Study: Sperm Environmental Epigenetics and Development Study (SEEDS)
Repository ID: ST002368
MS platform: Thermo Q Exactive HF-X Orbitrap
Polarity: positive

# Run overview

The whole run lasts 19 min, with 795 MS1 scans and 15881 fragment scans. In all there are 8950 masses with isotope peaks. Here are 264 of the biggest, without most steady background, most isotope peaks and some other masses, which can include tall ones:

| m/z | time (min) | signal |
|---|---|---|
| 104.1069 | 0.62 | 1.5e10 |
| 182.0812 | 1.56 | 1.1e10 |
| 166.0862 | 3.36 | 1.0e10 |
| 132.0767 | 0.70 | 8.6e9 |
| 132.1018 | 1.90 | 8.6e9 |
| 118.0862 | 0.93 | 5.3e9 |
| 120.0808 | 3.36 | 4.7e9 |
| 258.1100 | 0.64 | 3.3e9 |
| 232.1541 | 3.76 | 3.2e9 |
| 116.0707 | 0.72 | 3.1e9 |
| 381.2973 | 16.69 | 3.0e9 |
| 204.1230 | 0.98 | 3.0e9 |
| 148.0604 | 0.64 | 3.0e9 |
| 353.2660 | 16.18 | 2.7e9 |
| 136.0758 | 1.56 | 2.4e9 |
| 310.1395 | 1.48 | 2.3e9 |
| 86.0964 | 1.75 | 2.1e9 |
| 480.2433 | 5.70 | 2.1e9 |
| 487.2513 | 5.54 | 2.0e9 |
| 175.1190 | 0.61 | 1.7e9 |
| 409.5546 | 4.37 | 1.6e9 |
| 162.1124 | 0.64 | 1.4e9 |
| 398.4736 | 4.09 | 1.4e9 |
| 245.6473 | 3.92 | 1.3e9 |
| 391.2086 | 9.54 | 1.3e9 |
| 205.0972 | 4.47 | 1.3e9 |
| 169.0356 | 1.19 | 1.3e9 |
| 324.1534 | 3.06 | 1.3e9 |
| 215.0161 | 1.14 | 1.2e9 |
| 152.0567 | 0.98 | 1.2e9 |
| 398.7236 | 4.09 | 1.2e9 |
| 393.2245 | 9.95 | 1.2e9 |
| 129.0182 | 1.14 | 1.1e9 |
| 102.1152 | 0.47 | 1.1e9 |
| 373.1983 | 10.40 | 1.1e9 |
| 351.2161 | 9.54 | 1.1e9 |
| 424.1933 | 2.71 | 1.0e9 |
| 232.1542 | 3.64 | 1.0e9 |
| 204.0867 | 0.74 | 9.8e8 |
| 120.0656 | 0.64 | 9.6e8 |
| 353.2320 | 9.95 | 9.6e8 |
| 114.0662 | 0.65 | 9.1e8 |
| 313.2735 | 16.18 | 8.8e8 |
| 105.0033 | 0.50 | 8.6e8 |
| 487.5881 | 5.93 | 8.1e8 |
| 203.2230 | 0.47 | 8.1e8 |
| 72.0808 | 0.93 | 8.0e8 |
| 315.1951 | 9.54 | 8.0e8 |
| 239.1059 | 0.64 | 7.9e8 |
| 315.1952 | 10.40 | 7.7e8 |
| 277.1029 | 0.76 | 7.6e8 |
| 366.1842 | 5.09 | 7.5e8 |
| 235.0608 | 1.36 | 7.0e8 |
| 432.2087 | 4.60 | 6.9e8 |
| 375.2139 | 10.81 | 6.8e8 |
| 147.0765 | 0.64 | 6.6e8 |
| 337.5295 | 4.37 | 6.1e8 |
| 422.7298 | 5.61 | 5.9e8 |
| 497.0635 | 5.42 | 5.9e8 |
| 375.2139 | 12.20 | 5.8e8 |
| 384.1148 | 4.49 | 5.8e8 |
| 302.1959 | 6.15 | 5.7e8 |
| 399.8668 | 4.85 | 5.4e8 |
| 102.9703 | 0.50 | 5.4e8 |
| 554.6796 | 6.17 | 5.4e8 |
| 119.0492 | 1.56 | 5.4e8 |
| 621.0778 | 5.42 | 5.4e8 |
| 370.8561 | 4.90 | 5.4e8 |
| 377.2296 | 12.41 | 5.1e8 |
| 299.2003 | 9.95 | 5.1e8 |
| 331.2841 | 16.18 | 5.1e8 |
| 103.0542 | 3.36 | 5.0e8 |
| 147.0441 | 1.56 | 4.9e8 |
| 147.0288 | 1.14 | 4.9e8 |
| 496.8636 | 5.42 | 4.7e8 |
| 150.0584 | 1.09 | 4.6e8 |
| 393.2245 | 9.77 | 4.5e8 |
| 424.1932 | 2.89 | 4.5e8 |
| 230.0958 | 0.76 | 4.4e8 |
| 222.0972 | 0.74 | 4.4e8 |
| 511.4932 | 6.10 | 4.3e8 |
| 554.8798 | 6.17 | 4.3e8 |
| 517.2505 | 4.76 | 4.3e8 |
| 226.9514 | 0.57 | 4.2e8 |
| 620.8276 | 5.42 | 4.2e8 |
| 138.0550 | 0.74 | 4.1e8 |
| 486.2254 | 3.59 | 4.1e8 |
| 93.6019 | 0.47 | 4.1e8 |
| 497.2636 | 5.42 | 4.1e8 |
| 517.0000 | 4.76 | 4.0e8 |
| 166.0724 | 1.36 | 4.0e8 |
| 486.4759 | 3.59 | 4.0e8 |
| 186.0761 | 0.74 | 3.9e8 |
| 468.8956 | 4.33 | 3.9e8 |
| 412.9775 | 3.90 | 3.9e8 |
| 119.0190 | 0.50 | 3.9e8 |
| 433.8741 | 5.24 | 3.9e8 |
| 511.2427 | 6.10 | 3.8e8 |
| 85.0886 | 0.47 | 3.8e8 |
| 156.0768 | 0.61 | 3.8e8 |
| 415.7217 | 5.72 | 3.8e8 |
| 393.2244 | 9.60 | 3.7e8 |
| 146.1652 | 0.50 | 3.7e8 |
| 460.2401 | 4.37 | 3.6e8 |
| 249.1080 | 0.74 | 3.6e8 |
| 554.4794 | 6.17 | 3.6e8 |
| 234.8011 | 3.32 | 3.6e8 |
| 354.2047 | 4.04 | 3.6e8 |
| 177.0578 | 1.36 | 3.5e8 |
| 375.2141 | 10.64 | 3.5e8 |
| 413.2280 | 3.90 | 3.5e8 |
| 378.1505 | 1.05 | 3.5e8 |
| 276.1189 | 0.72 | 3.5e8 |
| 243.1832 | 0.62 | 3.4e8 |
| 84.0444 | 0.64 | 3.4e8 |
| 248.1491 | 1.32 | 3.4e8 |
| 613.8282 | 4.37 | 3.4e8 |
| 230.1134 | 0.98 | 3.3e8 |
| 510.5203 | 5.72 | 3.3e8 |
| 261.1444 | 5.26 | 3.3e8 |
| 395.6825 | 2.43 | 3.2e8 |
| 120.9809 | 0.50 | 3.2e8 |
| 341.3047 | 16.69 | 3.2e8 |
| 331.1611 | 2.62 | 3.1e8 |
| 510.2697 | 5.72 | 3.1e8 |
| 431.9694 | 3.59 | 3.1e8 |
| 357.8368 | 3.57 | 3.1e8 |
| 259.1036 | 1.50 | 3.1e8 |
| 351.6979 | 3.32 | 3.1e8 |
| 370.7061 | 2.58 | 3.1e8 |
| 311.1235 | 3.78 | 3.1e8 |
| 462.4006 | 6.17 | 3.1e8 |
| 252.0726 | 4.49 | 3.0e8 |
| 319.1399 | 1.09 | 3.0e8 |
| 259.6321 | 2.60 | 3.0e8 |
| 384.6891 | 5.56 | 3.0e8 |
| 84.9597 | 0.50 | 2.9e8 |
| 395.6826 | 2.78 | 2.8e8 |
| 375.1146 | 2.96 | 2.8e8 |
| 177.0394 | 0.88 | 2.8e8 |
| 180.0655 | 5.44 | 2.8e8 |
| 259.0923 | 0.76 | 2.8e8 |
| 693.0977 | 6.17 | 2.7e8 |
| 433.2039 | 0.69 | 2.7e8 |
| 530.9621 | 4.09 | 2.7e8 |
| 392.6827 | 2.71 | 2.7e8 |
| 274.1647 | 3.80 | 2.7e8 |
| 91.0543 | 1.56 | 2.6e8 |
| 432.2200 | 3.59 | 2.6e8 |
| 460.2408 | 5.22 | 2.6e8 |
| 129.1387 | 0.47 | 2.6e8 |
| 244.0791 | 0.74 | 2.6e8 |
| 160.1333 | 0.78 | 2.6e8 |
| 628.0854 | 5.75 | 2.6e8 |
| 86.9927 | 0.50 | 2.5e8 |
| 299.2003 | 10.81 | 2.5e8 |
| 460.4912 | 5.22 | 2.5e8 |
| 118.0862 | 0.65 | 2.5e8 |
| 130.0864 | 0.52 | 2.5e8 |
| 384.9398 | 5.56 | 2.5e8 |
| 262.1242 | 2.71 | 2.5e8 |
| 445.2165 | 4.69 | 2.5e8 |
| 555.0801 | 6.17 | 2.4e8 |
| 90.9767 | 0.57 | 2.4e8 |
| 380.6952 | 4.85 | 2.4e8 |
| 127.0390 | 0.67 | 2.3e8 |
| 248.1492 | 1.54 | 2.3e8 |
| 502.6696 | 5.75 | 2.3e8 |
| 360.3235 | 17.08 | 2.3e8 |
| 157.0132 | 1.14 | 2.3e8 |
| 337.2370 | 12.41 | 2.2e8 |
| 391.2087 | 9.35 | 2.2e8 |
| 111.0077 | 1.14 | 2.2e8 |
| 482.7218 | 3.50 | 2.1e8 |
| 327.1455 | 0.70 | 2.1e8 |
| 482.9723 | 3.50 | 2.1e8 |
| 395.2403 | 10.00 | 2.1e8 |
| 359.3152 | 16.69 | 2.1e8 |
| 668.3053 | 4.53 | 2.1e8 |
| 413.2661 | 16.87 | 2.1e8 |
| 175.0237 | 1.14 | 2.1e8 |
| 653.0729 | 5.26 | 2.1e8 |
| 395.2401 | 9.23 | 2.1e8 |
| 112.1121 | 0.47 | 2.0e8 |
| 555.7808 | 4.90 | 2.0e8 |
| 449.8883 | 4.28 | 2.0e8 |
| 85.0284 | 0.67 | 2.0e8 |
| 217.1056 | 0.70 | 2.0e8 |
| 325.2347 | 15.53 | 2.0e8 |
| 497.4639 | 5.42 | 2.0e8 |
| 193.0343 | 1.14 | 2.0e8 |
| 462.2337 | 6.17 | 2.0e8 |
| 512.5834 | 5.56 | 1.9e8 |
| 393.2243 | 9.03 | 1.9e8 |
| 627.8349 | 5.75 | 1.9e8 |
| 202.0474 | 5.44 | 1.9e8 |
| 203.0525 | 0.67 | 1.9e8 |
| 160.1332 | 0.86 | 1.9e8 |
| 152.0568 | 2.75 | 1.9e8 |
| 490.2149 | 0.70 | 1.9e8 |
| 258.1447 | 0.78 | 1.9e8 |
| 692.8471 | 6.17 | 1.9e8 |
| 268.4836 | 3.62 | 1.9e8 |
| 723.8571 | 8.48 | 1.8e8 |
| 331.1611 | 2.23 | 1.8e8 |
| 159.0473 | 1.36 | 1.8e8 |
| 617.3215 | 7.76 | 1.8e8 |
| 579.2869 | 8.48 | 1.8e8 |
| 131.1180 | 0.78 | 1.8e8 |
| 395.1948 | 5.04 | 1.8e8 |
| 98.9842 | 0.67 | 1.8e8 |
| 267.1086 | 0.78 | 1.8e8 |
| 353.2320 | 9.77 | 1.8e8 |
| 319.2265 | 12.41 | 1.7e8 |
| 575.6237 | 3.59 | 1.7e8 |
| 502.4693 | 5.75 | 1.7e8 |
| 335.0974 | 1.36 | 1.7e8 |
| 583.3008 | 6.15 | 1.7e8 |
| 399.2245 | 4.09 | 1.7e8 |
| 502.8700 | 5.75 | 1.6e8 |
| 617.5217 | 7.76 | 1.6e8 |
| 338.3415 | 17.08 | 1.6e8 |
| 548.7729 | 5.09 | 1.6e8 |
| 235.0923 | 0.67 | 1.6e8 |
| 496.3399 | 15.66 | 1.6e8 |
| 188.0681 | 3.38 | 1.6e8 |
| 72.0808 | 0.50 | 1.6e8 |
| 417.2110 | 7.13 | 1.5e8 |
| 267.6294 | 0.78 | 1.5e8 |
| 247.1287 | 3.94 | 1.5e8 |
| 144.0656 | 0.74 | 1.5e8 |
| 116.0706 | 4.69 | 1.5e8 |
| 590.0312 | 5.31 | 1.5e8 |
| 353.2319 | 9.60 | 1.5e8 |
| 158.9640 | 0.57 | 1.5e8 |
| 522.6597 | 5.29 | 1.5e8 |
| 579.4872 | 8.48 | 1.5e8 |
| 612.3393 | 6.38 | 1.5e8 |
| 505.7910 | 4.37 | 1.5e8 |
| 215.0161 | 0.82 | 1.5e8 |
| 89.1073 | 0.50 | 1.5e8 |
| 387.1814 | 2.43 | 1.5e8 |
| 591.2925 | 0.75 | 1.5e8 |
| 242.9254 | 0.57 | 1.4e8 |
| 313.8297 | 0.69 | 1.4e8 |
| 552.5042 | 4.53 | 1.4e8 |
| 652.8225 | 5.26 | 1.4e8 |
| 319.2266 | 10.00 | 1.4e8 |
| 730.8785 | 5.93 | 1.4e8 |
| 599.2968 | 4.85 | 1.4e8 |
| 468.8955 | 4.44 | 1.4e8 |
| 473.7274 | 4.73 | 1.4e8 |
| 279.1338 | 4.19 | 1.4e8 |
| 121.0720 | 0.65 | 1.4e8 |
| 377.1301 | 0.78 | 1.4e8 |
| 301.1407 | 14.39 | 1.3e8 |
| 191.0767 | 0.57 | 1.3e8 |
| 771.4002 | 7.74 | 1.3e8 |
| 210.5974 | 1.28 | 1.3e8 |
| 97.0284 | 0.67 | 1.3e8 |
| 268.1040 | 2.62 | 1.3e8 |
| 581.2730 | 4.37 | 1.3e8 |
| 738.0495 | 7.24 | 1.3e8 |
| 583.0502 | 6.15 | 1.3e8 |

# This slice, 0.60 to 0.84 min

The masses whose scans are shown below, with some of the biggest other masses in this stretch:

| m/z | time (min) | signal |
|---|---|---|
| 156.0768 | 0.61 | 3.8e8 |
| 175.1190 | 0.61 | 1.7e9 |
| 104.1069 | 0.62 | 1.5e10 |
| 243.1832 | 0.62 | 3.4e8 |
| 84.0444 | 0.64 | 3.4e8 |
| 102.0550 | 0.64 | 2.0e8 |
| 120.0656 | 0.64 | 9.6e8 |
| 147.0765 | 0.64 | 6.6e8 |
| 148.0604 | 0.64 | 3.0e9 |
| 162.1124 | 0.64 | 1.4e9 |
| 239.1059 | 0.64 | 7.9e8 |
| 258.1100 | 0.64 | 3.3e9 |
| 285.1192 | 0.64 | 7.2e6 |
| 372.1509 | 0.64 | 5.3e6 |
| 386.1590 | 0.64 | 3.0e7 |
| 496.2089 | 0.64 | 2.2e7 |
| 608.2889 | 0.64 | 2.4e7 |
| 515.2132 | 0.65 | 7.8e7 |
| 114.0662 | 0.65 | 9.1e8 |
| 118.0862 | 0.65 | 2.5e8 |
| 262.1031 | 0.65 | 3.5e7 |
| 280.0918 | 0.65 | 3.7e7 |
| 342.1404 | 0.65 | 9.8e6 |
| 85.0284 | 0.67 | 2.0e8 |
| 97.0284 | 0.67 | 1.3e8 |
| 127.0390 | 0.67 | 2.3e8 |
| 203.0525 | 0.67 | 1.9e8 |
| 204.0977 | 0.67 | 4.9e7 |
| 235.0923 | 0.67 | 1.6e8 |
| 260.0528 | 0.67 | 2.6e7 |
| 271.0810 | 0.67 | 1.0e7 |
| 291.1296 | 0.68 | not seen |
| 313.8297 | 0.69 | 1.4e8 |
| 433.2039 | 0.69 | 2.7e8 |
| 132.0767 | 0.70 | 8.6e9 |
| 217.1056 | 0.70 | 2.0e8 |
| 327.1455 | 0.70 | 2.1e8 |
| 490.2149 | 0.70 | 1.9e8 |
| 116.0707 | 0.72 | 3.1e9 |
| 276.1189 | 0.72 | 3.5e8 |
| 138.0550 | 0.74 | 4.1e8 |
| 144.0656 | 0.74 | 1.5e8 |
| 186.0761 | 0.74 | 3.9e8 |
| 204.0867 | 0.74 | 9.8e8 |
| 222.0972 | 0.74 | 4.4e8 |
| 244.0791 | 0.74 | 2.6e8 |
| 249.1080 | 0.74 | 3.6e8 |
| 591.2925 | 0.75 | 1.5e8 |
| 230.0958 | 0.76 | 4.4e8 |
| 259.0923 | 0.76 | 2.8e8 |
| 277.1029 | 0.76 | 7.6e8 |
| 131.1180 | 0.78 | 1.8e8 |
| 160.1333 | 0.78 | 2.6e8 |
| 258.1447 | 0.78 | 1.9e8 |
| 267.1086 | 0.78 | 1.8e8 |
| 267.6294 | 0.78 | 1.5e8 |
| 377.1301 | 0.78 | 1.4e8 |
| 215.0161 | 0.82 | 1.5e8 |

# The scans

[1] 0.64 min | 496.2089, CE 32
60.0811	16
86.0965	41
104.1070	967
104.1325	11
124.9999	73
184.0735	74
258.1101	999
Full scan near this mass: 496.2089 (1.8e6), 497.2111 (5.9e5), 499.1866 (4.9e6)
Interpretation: Candidate ion formulas, none certain: C24H35NO8P+ 0.53. Assuming C24H35NO8P+: peaks explained: 258.1101 C8H21NO6P+, 184.0735 C5H15NO4P+, 124.9999 C2H6O4P+, 104.1070 C5H14NO+, 86.0965 C5H12N+.

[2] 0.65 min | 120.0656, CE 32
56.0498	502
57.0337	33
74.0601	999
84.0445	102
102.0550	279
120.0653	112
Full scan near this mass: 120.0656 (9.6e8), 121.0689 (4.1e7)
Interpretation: Ion formula C4H10NO3+; adduct and structure open. Confidence 1.00.
Fragment ions: m/z 56.0498 C3H6N+ (CH2O2 + H2O lost) | m/z 74.0601 C3H8NO+ (CH2O2 lost) | m/z 84.0445 C4H6NO+ (2 H2O lost) | m/z 102.0550 C4H8NO2+ (H2O lost) | m/z 120.0653 precursor

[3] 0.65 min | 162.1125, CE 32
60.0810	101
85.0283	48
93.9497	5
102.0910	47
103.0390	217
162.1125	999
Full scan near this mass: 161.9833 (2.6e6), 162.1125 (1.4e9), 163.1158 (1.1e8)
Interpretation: Ion formula C7H16NO3+; adduct and structure open. Confidence 1.00.
Fragment ions: m/z 60.0810 C3H10N+ | m/z 85.0283 C4H5O2+ | m/z 102.0910 C5H12NO+ (C2H4O2 lost) | m/z 103.0390 C4H7O3+ (C3H9N lost) | m/z 162.1125 precursor

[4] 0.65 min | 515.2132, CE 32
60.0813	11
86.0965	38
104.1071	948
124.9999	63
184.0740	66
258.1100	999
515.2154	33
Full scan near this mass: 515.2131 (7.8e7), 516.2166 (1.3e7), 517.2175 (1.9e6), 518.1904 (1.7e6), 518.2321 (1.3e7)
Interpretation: Ion formula C16H41N2O12P2+; adduct and structure open. Confidence 0.96.
Fragment ions: m/z 104.1071 C5H14NO+ | m/z 124.9999 C2H6O4P+ | m/z 184.0740 C5H15NO4P+ | m/z 258.1100 C8H21NO6P+ | m/z 515.2154 precursor

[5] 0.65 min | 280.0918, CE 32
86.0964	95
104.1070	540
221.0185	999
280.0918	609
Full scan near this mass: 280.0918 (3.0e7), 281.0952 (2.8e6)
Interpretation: [M+Na]+ of C8H20NO6P, probably Glycero-3-phosphocholine, C[N+](C)(C)CCOP(=O)([O-])OCC(O)CO. Confidence 0.80.
Possible structures for C8H20NO6P [M+Na]+ (probability): Glycero-3-phosphocholine, C[N+](C)(C)CCOP(=O)([O-])OCC(O)CO, p=0.80 | something else, p=0.20
Fragment ions: m/z 86.0964 C5H12N+ | m/z 104.1070 C5H14NO+ choline | m/z 221.0185 C5H11NaO6P+ (*CCOP(=O)([O-])OCC(O)CO) | m/z 280.0918 precursor

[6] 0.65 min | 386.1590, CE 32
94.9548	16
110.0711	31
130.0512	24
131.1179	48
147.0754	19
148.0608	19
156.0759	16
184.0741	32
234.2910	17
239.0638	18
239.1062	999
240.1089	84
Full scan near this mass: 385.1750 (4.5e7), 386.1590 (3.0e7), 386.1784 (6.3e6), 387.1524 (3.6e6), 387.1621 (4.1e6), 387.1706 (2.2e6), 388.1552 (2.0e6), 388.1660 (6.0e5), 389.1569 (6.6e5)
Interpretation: No confident match or formula.

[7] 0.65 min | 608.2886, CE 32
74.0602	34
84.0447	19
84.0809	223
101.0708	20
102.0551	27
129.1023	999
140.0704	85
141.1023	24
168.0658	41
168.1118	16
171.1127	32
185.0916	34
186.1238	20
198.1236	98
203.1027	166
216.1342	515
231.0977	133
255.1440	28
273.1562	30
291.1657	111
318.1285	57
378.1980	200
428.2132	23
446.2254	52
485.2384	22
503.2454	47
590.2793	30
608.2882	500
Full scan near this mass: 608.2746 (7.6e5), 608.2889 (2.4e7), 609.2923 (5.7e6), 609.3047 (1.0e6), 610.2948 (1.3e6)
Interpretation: Likely formula C23H41N7O12 ([M+H]+, ion C23H42N7O12+). Confidence 0.99.
Fragment ions: m/z 84.0809 C5H10N+ | m/z 129.1023 C6H13N2O+ | m/z 140.0704 C7H10NO2+ | m/z 168.0658 C8H10NO3+ | m/z 198.1236 C9H16N3O2+ | m/z 203.1027 C8H15N2O4+ | m/z 216.1342 C9H18N3O3+ | m/z 231.0977 C9H15N2O5+ | m/z 291.1657 C11H23N4O5+ | m/z 378.1980 C14H28N5O7+ | m/z 446.2254 C18H32N5O8+ | m/z 503.2454 C20H35N6O9+ | m/z 608.2882 precursor

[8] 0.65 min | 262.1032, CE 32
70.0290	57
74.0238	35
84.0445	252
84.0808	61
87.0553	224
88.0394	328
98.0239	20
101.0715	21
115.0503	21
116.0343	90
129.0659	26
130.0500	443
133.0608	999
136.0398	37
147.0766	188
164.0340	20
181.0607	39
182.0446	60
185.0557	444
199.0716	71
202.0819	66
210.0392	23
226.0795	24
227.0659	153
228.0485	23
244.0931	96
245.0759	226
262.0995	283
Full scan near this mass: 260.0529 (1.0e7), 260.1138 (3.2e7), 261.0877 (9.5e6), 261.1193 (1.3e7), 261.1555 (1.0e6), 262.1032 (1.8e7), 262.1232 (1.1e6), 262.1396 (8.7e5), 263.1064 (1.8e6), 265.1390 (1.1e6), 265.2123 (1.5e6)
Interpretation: Tentatively NC(=O)CCC(NC(=O)CC(N)C(=O)O)C(=O)O or a related isomer (C9H15N3O6, [M+H]+). Confidence 0.51.
Possible structures for C9H15N3O6 [M+H]+ (probability): NC(=O)CCC(NC(=O)CC(N)C(=O)O)C(=O)O, p=0.27 | aspartylglutamine, NC(=O)CCC(NC(=O)C(N)CC(=O)O)C(=O)O, p=0.12 | gamma-Glutamylasparagine, NC(=O)CC(NC(=O)CCC(N)C(=O)O)C(=O)O, p=0.06 | something else, p=0.55
Fragment ions: m/z 70.0290 C3H4NO+ | m/z 84.0445 C4H6NO+ | m/z 84.0808 C5H10N+ | m/z 87.0553 C3H7N2O+ | m/z 88.0394 C3H6NO2+ | m/z 116.0343 C4H6NO3+ | m/z 130.0500 C5H8NO3+ | m/z 133.0608 C4H9N2O3+ | m/z 147.0766 C5H11N2O3+ | m/z 182.0446 C8H8NO4+ | m/z 185.0557 C7H9N2O4+ (C2H7NO2 lost) | m/z 199.0716 C8H11N2O4+ (CH5NO2 lost) | m/z 202.0819 C7H12N3O4+ (C2H4O2 lost) | m/z 227.0659 C9H11N2O5+ (H2O + NH3 lost) | m/z 244.0931 C9H14N3O5+ (H2O lost)

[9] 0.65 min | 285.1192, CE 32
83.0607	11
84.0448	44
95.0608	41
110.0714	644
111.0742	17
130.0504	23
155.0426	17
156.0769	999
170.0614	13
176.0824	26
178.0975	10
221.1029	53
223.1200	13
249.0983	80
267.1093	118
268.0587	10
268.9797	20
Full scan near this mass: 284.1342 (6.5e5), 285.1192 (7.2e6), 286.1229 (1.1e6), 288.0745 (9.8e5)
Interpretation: Level 3: related to the [M+H]+ ion of Ser-His, NC(CO)C(=O)NC(Cc1cnc[nH]1)C(=O)O, with +C2H2O (+42.0106 Da). Ion C11H17N4O5+, neutral C11H16N4O5. Treat the relationship as a lead only.
Fragment ions: m/z 83.0607 C4H7N2+ | m/z 95.0608 C5H7N2+ | m/z 110.0714 C5H8N3+ | m/z 156.0769 C6H10N3O2+ | m/z 176.0824 C9H10N3O+ | m/z 221.1029 C10H13N4O2+ (CH2O2 + H2O lost) | m/z 249.0983 C11H13N4O3+ (2 H2O lost) | m/z 267.1093 C11H15N4O4+ (H2O lost)

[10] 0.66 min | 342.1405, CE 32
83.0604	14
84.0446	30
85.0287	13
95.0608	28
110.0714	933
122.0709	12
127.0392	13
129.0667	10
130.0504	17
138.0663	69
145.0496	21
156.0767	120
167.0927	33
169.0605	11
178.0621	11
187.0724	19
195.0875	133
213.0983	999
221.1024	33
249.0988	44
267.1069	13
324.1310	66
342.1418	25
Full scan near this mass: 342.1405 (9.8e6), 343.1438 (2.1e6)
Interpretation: Likely formula C13H19N5O6 ([M+H]+, ion C13H20N5O6+). Confidence 1.00.
Possible structures for C13H19N5O6 [M+H]+ (probability): NC(CCC(=O)NC(Cc1cnc[nH]1)C(=O)NCC(=O)O)C(=O)O (in silico), p=0.22 | something else, p=0.78
Fragment ions: m/z 110.0714 C5H8N3+ | m/z 138.0663 C6H8N3O+ | m/z 156.0767 C6H10N3O2+ | m/z 195.0875 C8H11N4O2+ | m/z 213.0983 C8H13N4O3+ | m/z 249.0988 C11H13N4O3+ (C2H7NO3 lost) | m/z 324.1310 C13H18N5O5+ (H2O lost) | m/z 342.1418 precursor

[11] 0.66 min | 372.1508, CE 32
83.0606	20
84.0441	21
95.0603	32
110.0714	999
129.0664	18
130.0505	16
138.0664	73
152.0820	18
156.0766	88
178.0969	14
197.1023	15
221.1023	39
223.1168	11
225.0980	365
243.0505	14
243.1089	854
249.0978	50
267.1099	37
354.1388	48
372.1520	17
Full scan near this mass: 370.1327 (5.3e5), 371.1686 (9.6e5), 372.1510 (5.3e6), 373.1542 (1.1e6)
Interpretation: Likely formula C14H21N5O7 ([M+H]+, ion C14H22N5O7+). Confidence 0.99.
Possible structures for C14H21N5O7 [M+H]+ (probability): NC(CCC(=O)NC(Cc1cnc[nH]1)C(=O)NC(CO)C(=O)O)C(=O)O (in silico), p=0.11 | NC(CCC(=O)NC(CO)C(=O)NC(Cc1cnc[nH]1)C(=O)O)C(=O)O (in silico), p=0.06 | something else, p=0.83
Fragment ions: m/z 110.0714 C5H8N3+ | m/z 138.0664 C6H8N3O+ | m/z 156.0766 C6H10N3O2+ | m/z 243.1089 C9H15N4O4+ | m/z 372.1520 precursor

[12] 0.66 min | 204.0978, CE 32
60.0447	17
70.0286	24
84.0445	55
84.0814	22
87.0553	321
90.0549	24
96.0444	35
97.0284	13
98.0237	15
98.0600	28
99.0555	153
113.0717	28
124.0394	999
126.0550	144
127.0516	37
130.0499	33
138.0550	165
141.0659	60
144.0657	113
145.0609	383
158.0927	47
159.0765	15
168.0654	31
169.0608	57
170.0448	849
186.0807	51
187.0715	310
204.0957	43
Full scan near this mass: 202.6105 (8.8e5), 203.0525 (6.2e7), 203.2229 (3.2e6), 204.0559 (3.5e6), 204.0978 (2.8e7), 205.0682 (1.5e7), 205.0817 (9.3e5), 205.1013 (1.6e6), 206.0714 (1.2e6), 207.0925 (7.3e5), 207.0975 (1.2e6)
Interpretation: Likely formula C7H13N3O4 ([M+H]+, ion C7H14N3O4+). Confidence 1.00. Likely class: Carboxylic acids and derivatives.
Possible structures for C7H13N3O4 [M+H]+ (probability): Asn-Ala, CC(NC(=O)C(N)CC(N)=O)C(=O)O, p=0.54 | something else, p=0.46
Fragment ions: m/z 84.0445 C4H6NO+ | m/z 87.0553 C3H7N2O+ | m/z 99.0555 C4H7N2O+ | m/z 124.0394 C6H6NO2+ | m/z 126.0550 C6H8NO2+ (CH6N2O2 lost) | m/z 141.0659 C6H9N2O2+ (CH5NO2 lost) | m/z 144.0657 C6H10NO3+ (CH4N2O lost) | m/z 145.0609 C5H9N2O3+ (C2H5NO lost) | m/z 158.0927 C6H12N3O2+ (CH2O2 lost) | m/z 169.0608 C7H9N2O3+ (H2O + NH3 lost) | m/z 187.0715 C7H11N2O4+ (NH3 lost) | m/z 204.0957 precursor

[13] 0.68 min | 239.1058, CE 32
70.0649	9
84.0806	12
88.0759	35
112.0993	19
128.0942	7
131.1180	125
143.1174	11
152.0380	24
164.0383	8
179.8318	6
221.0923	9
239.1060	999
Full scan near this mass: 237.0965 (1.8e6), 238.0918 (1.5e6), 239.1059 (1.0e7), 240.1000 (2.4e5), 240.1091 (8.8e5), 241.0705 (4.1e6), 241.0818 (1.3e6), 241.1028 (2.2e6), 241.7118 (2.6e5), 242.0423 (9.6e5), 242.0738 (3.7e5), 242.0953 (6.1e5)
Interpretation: [M+H]+ of 4-(2-Hydroxyethyl)-1-piperazineethanesulfonic acid (C8H18N2O4S); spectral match. [NH+]1(CCO)CCN(CCS(=O)(=O)[O-])CC1.
Fragment ions: m/z 70.0649 C4H8N+ | m/z 84.0806 C5H10N+ | m/z 88.0759 C4H10NO+ | m/z 131.1180 C6H15N2O+ | m/z 143.1174 C7H15N2O+ (CH4O3S lost) | m/z 152.0380 C4H10NO3S+ (C4H9NO lost) | m/z 164.0383 C5H10NO3S+ (C3H9NO lost) | m/z 239.1060 precursor

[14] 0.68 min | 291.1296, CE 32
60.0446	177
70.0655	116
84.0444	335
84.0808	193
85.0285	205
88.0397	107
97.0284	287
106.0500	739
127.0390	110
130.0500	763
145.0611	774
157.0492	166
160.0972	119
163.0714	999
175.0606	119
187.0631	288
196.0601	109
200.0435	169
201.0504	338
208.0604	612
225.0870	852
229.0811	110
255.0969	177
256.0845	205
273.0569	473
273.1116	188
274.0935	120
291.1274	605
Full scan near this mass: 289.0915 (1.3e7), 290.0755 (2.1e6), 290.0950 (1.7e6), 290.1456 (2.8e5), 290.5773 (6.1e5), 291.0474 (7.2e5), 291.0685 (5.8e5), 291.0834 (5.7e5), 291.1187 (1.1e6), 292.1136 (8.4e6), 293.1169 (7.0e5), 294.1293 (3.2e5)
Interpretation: Low-mass fragments fit 160.0972 C7H14NO3+, 145.0611 C5H9N2O3+, 130.0500 C5H8NO3+, 106.0500 C3H8NO3+, 97.0284 C5H5O2+, 88.0397 C3H6NO2+, 85.0285 C4H5O2+, 84.0808 C5H10N+, 84.0444 C4H6NO+, 70.0655 C4H8N+, 60.0446 C2H6NO+.

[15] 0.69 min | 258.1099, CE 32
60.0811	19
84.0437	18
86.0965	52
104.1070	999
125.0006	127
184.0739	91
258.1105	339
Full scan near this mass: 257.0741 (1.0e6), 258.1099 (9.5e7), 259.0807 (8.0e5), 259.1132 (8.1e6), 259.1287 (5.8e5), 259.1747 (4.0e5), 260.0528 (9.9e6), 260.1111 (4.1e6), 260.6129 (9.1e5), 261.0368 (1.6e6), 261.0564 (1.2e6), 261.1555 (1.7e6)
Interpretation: Appears at about the same time as scan 5, and the two masses fit one molecule, C8H20NO6P, as [M+Na]+ there and [M+H]+ here. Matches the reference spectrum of Glycero-3-phosphocholine. Formula C8H20NO6P, ion [M+H]+, structure C[N+](C)(C)CCOP(=O)([O-])OCC(O)CO.
Fragment ions: m/z 60.0811 C3H10N+ | m/z 86.0965 C5H12N+ | m/z 104.1070 C5H14NO+ | m/z 125.0006 C2H6O4P+ | m/z 184.0739 C5H15NO4P+ (C3H6O2 lost) | m/z 258.1105 precursor

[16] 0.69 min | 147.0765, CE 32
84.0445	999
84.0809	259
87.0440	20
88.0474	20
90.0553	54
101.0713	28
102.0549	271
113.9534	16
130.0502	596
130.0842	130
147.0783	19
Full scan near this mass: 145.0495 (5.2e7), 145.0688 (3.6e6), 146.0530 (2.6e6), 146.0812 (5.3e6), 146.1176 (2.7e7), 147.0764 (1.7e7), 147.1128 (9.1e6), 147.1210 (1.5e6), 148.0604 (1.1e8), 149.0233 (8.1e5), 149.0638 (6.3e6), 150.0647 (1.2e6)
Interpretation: Putatively Glutamine (C5H10N2O3, [M+H]+): N=C(O)CCC(N)C(=O)O Regioisomers cannot be ruled out by MS2.
Fragment ions: m/z 84.0445 C4H6NO+ (CH5NO2 lost) | m/z 101.0713 C4H9N2O+ (CH2O2 lost) | m/z 102.0549 C4H8NO2+ (CH3NO lost) | m/z 130.0502 C5H8NO3+ (NH3 lost)

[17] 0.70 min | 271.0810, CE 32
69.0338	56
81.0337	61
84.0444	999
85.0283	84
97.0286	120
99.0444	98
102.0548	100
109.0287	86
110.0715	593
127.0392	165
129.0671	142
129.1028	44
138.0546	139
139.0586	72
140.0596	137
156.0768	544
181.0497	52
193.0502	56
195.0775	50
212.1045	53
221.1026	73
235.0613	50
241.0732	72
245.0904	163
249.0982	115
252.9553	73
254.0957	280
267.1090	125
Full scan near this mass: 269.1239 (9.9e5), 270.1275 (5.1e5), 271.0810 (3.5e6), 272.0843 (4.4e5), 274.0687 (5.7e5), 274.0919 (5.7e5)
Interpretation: Ion formula C12H15O7+; adduct and structure open. This scan alone may not settle the call. Much of the strong signal is not assigned to this ion.

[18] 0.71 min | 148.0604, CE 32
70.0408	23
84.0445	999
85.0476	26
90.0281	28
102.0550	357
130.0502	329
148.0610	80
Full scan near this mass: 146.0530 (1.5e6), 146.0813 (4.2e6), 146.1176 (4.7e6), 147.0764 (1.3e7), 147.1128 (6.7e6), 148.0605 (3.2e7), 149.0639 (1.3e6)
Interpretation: glutamic acid, NC(CCC(=O)O)C(=O)O; C5H9NO4, [M+H]+. No standard was run. Confidence 0.94.
Possible structures for C5H9NO4 [M+H]+ (probability): glutamic acid, NC(CCC(=O)O)C(=O)O, p=0.94 | something else, p=0.06
Fragment ions: m/z 84.0445 C4H6NO+ (CH2O2 + H2O lost) | m/z 102.0550 C4H8NO2+ (CH2O2 lost) | m/z 130.0502 C5H8NO3+ (H2O lost) | m/z 148.0610 precursor

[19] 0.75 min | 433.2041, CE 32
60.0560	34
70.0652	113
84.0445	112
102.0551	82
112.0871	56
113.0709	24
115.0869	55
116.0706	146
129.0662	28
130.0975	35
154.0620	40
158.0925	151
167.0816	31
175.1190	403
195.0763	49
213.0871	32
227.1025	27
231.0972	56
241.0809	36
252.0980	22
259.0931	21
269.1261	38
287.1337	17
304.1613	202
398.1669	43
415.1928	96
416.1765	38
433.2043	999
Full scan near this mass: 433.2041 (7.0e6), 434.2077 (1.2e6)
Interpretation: Likely formula C16H28N6O8 ([M+H]+, ion C16H29N6O8+). Confidence 1.00.
Possible structures for C16H28N6O8 [M+H]+ (probability): glutamylglutamylarginine, NC(N)=NCCCC(NC(=O)C(CCC(=O)O)NC(=O)C(N)CCC(=O)O)C(=O)O, p=0.43 | something else, p=0.57
Fragment ions: m/z 70.0652 C4H8N+ | m/z 84.0445 C4H6NO+ | m/z 102.0551 C4H8NO2+ | m/z 112.0871 C5H10N3+ | m/z 113.0709 C5H9N2O+ | m/z 115.0869 C5H11N2O+ | m/z 116.0706 C5H10NO2+ | m/z 129.0662 C5H9N2O2+ | m/z 130.0975 C5H12N3O+ | m/z 154.0620 C6H8N3O2+ | m/z 158.0925 C6H12N3O2+ | m/z 167.0816 C8H11N2O2+ | m/z 175.1190 C6H15N4O2+ | m/z 195.0763 C9H11N2O3+ | m/z 213.0871 C9H13N2O4+ | m/z 227.1025 C10H15N2O4+ | m/z 231.0972 C9H15N2O5+ | m/z 252.0980 C11H14N3O4+ | m/z 259.0931 C10H15N2O6+ | m/z 304.1613 C11H22N5O5+ | m/z 398.1669 C16H24N5O7+ (H2O + NH3 lost) | m/z 415.1928 C16H27N6O7+ (H2O lost) | m/z 416.1765 C16H26N5O8+ (NH3 lost) | m/z 433.2043 precursor

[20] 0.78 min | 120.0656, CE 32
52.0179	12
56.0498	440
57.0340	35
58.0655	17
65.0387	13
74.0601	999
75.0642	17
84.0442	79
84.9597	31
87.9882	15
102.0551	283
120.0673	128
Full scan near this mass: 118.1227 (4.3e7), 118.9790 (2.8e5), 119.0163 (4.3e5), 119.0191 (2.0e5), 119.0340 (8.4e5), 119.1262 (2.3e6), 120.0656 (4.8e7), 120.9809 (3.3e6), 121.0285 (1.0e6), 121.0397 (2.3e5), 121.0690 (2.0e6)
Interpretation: Ion formula C4H10NO3+; adduct and structure open. Confidence 1.00.
Fragment ions: m/z 56.0498 C3H6N+ (CH2O2 + H2O lost) | m/z 74.0601 C3H8NO+ (CH2O2 lost) | m/z 84.0442 C4H6NO+ (2 H2O lost) | m/z 102.0551 C4H8NO2+ (H2O lost)

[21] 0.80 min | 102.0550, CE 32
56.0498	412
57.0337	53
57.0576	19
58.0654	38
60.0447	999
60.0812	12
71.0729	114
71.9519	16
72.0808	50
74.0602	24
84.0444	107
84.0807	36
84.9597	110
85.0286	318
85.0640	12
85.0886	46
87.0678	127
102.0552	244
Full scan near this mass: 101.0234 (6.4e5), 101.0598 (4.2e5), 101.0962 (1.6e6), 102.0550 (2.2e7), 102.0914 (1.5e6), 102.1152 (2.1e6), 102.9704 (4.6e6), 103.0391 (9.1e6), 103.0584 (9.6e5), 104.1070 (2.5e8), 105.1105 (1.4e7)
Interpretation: Appears at about the same time as scan 18, whose fragments include this mass, so it may be a piece formed before the scan. Without that clue: Ion formula C4H8NO2+; adduct and structure open. Confidence 1.00.
Fragment ions: m/z 56.0498 C3H6N+ (CH2O2 lost) | m/z 57.0337 C3H5O+ (CH3NO lost) | m/z 60.0447 C2H6NO+ (C2H2O lost) | m/z 84.0444 C4H6NO+ (H2O lost) | m/z 85.0286 C4H5O2+ (NH3 lost) | m/z 102.0552 precursor

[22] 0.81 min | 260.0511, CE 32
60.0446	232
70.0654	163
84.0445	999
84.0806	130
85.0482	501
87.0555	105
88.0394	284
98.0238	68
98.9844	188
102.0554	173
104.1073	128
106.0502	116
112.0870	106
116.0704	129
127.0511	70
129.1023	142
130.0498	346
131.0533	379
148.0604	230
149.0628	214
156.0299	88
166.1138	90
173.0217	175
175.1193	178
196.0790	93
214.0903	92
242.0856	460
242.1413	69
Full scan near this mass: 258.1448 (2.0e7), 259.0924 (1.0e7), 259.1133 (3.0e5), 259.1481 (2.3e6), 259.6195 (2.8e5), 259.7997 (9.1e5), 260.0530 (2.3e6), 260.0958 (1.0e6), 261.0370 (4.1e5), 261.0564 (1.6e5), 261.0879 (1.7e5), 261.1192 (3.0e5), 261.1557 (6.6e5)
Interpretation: Low-mass fragments fit 148.0604 C5H10NO4+, 130.0498 C5H8NO3+, 116.0704 C5H10NO2+, 106.0502 C3H8NO3+, 102.0554 C4H8NO2+, 98.0238 C4H4NO2+, 88.0394 C3H6NO2+, 87.0555 C3H7N2O+, 84.0445 C4H6NO+, 60.0446 C2H6NO+. The spectrum may be mixed.

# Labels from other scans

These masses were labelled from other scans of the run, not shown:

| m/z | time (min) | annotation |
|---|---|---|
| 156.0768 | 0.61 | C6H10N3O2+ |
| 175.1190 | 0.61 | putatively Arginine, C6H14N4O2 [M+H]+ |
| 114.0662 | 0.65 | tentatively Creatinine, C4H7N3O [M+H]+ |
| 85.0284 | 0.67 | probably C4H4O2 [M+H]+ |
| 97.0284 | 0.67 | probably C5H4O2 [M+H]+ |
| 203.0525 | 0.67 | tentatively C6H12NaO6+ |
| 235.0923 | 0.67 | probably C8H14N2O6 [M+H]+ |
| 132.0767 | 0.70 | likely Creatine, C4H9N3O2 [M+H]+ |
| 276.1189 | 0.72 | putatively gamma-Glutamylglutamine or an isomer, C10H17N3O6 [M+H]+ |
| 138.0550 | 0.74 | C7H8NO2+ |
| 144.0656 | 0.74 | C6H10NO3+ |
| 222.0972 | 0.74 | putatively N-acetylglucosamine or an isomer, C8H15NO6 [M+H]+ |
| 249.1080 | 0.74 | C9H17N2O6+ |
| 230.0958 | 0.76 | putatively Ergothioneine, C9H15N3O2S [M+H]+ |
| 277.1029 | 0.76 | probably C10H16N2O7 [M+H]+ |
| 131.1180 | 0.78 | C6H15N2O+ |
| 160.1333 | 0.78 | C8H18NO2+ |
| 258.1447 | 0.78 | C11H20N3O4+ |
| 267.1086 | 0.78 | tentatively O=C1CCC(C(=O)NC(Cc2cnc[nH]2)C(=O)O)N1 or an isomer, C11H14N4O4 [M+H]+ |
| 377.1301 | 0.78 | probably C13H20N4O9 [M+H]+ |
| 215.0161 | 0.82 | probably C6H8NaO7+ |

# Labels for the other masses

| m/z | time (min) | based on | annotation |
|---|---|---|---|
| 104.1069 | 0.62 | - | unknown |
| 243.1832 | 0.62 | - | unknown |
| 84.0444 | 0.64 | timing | probably an in-source fragment of the molecule that gives 148.0604 (glutamic acid) |
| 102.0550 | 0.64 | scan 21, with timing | C4H8NO2+, probably an in-source fragment of the molecule that gives 148.0604 (glutamic acid) |
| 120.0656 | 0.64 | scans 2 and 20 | C4H10NO3+ |
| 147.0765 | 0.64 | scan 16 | putatively Glutamine, C5H10N2O3 [M+H]+ |
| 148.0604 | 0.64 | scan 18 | glutamic acid, C5H9NO4 [M+H]+ |
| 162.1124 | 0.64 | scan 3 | C7H16NO3+ |
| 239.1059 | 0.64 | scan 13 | putatively 4-(2-Hydroxyethyl)-1-piperazineethanesulfonic acid, C8H18N2O4S [M+H]+, usually a lab contaminant |
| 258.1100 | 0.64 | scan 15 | putatively Glycero-3-phosphocholine, C8H20NO6P [M+H]+ |
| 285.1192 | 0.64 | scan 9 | probably C11H16N4O5 [M+H]+ |
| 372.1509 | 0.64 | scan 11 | probably C14H21N5O7 [M+H]+ |
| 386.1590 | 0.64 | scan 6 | unknown |
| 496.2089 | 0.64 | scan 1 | unknown |
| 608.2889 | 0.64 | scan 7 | probably C23H41N7O12 [M+H]+ |
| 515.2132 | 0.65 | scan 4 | C16H41N2O12P2+ |
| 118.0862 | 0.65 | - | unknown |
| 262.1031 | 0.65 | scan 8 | tentatively NC(=O)CCC(NC(=O)CC(N)C(=O)O)C(=O)O or an isomer, C9H15N3O6 [M+H]+ |
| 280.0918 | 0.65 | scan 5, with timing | probably [M+Na]+ of the molecule that gives 258.1100 (putatively Glycero-3-phosphocholine) |
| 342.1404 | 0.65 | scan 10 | probably C13H19N5O6 [M+H]+ |
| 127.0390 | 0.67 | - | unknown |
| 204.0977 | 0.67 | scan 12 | probably C7H13N3O4 [M+H]+ |
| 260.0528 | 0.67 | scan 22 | unknown |
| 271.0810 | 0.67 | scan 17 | probably C12H15O7+ (the spectrum may be mixed) |
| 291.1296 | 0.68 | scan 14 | unknown |
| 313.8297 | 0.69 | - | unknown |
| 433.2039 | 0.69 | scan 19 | probably C16H28N6O8 [M+H]+ |
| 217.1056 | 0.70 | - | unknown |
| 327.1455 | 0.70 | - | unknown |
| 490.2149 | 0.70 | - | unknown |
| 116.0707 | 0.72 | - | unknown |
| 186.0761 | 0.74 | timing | probably [M+H-2H2O]+ of the molecule that gives 222.0972 (putatively N-acetylglucosamine or an isomer) |
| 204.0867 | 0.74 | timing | probably [M+H-H2O]+ of the molecule that gives 222.0972 (putatively N-acetylglucosamine or an isomer) |
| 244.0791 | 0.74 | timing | probably [M+Na]+ of the molecule that gives 222.0972 (putatively N-acetylglucosamine or an isomer) |
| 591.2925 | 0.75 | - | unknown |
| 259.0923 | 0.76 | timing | probably [M+H-H2O]+ of the molecule that gives 277.1029 (C10H16N2O7) |
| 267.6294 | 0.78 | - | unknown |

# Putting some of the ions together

- At 0.64 min, 2 masses probably come from one molecule, putatively Glycero-3-phosphocholine (C8H20NO6P): 258.1100 [M+H]+ and 280.0918 [M+Na]+.
- At 0.64 min, 3 masses probably come from one molecule, glutamic acid (C5H9NO4): 148.0604 [M+H]+, 84.0444 fragment and 102.0550 fragment.
- At 0.74 min, 4 masses probably come from one molecule, putatively N-acetylglucosamine or an isomer (C8H15NO6): 222.0972 [M+H]+, 244.0791 [M+Na]+, 204.0867 [M+H-H2O]+ and 186.0761 [M+H-2H2O]+.
- At 0.76 min, 2 masses probably come from one molecule, C10H16N2O7: 277.1029 [M+H]+ and 259.0923 [M+H-H2O]+.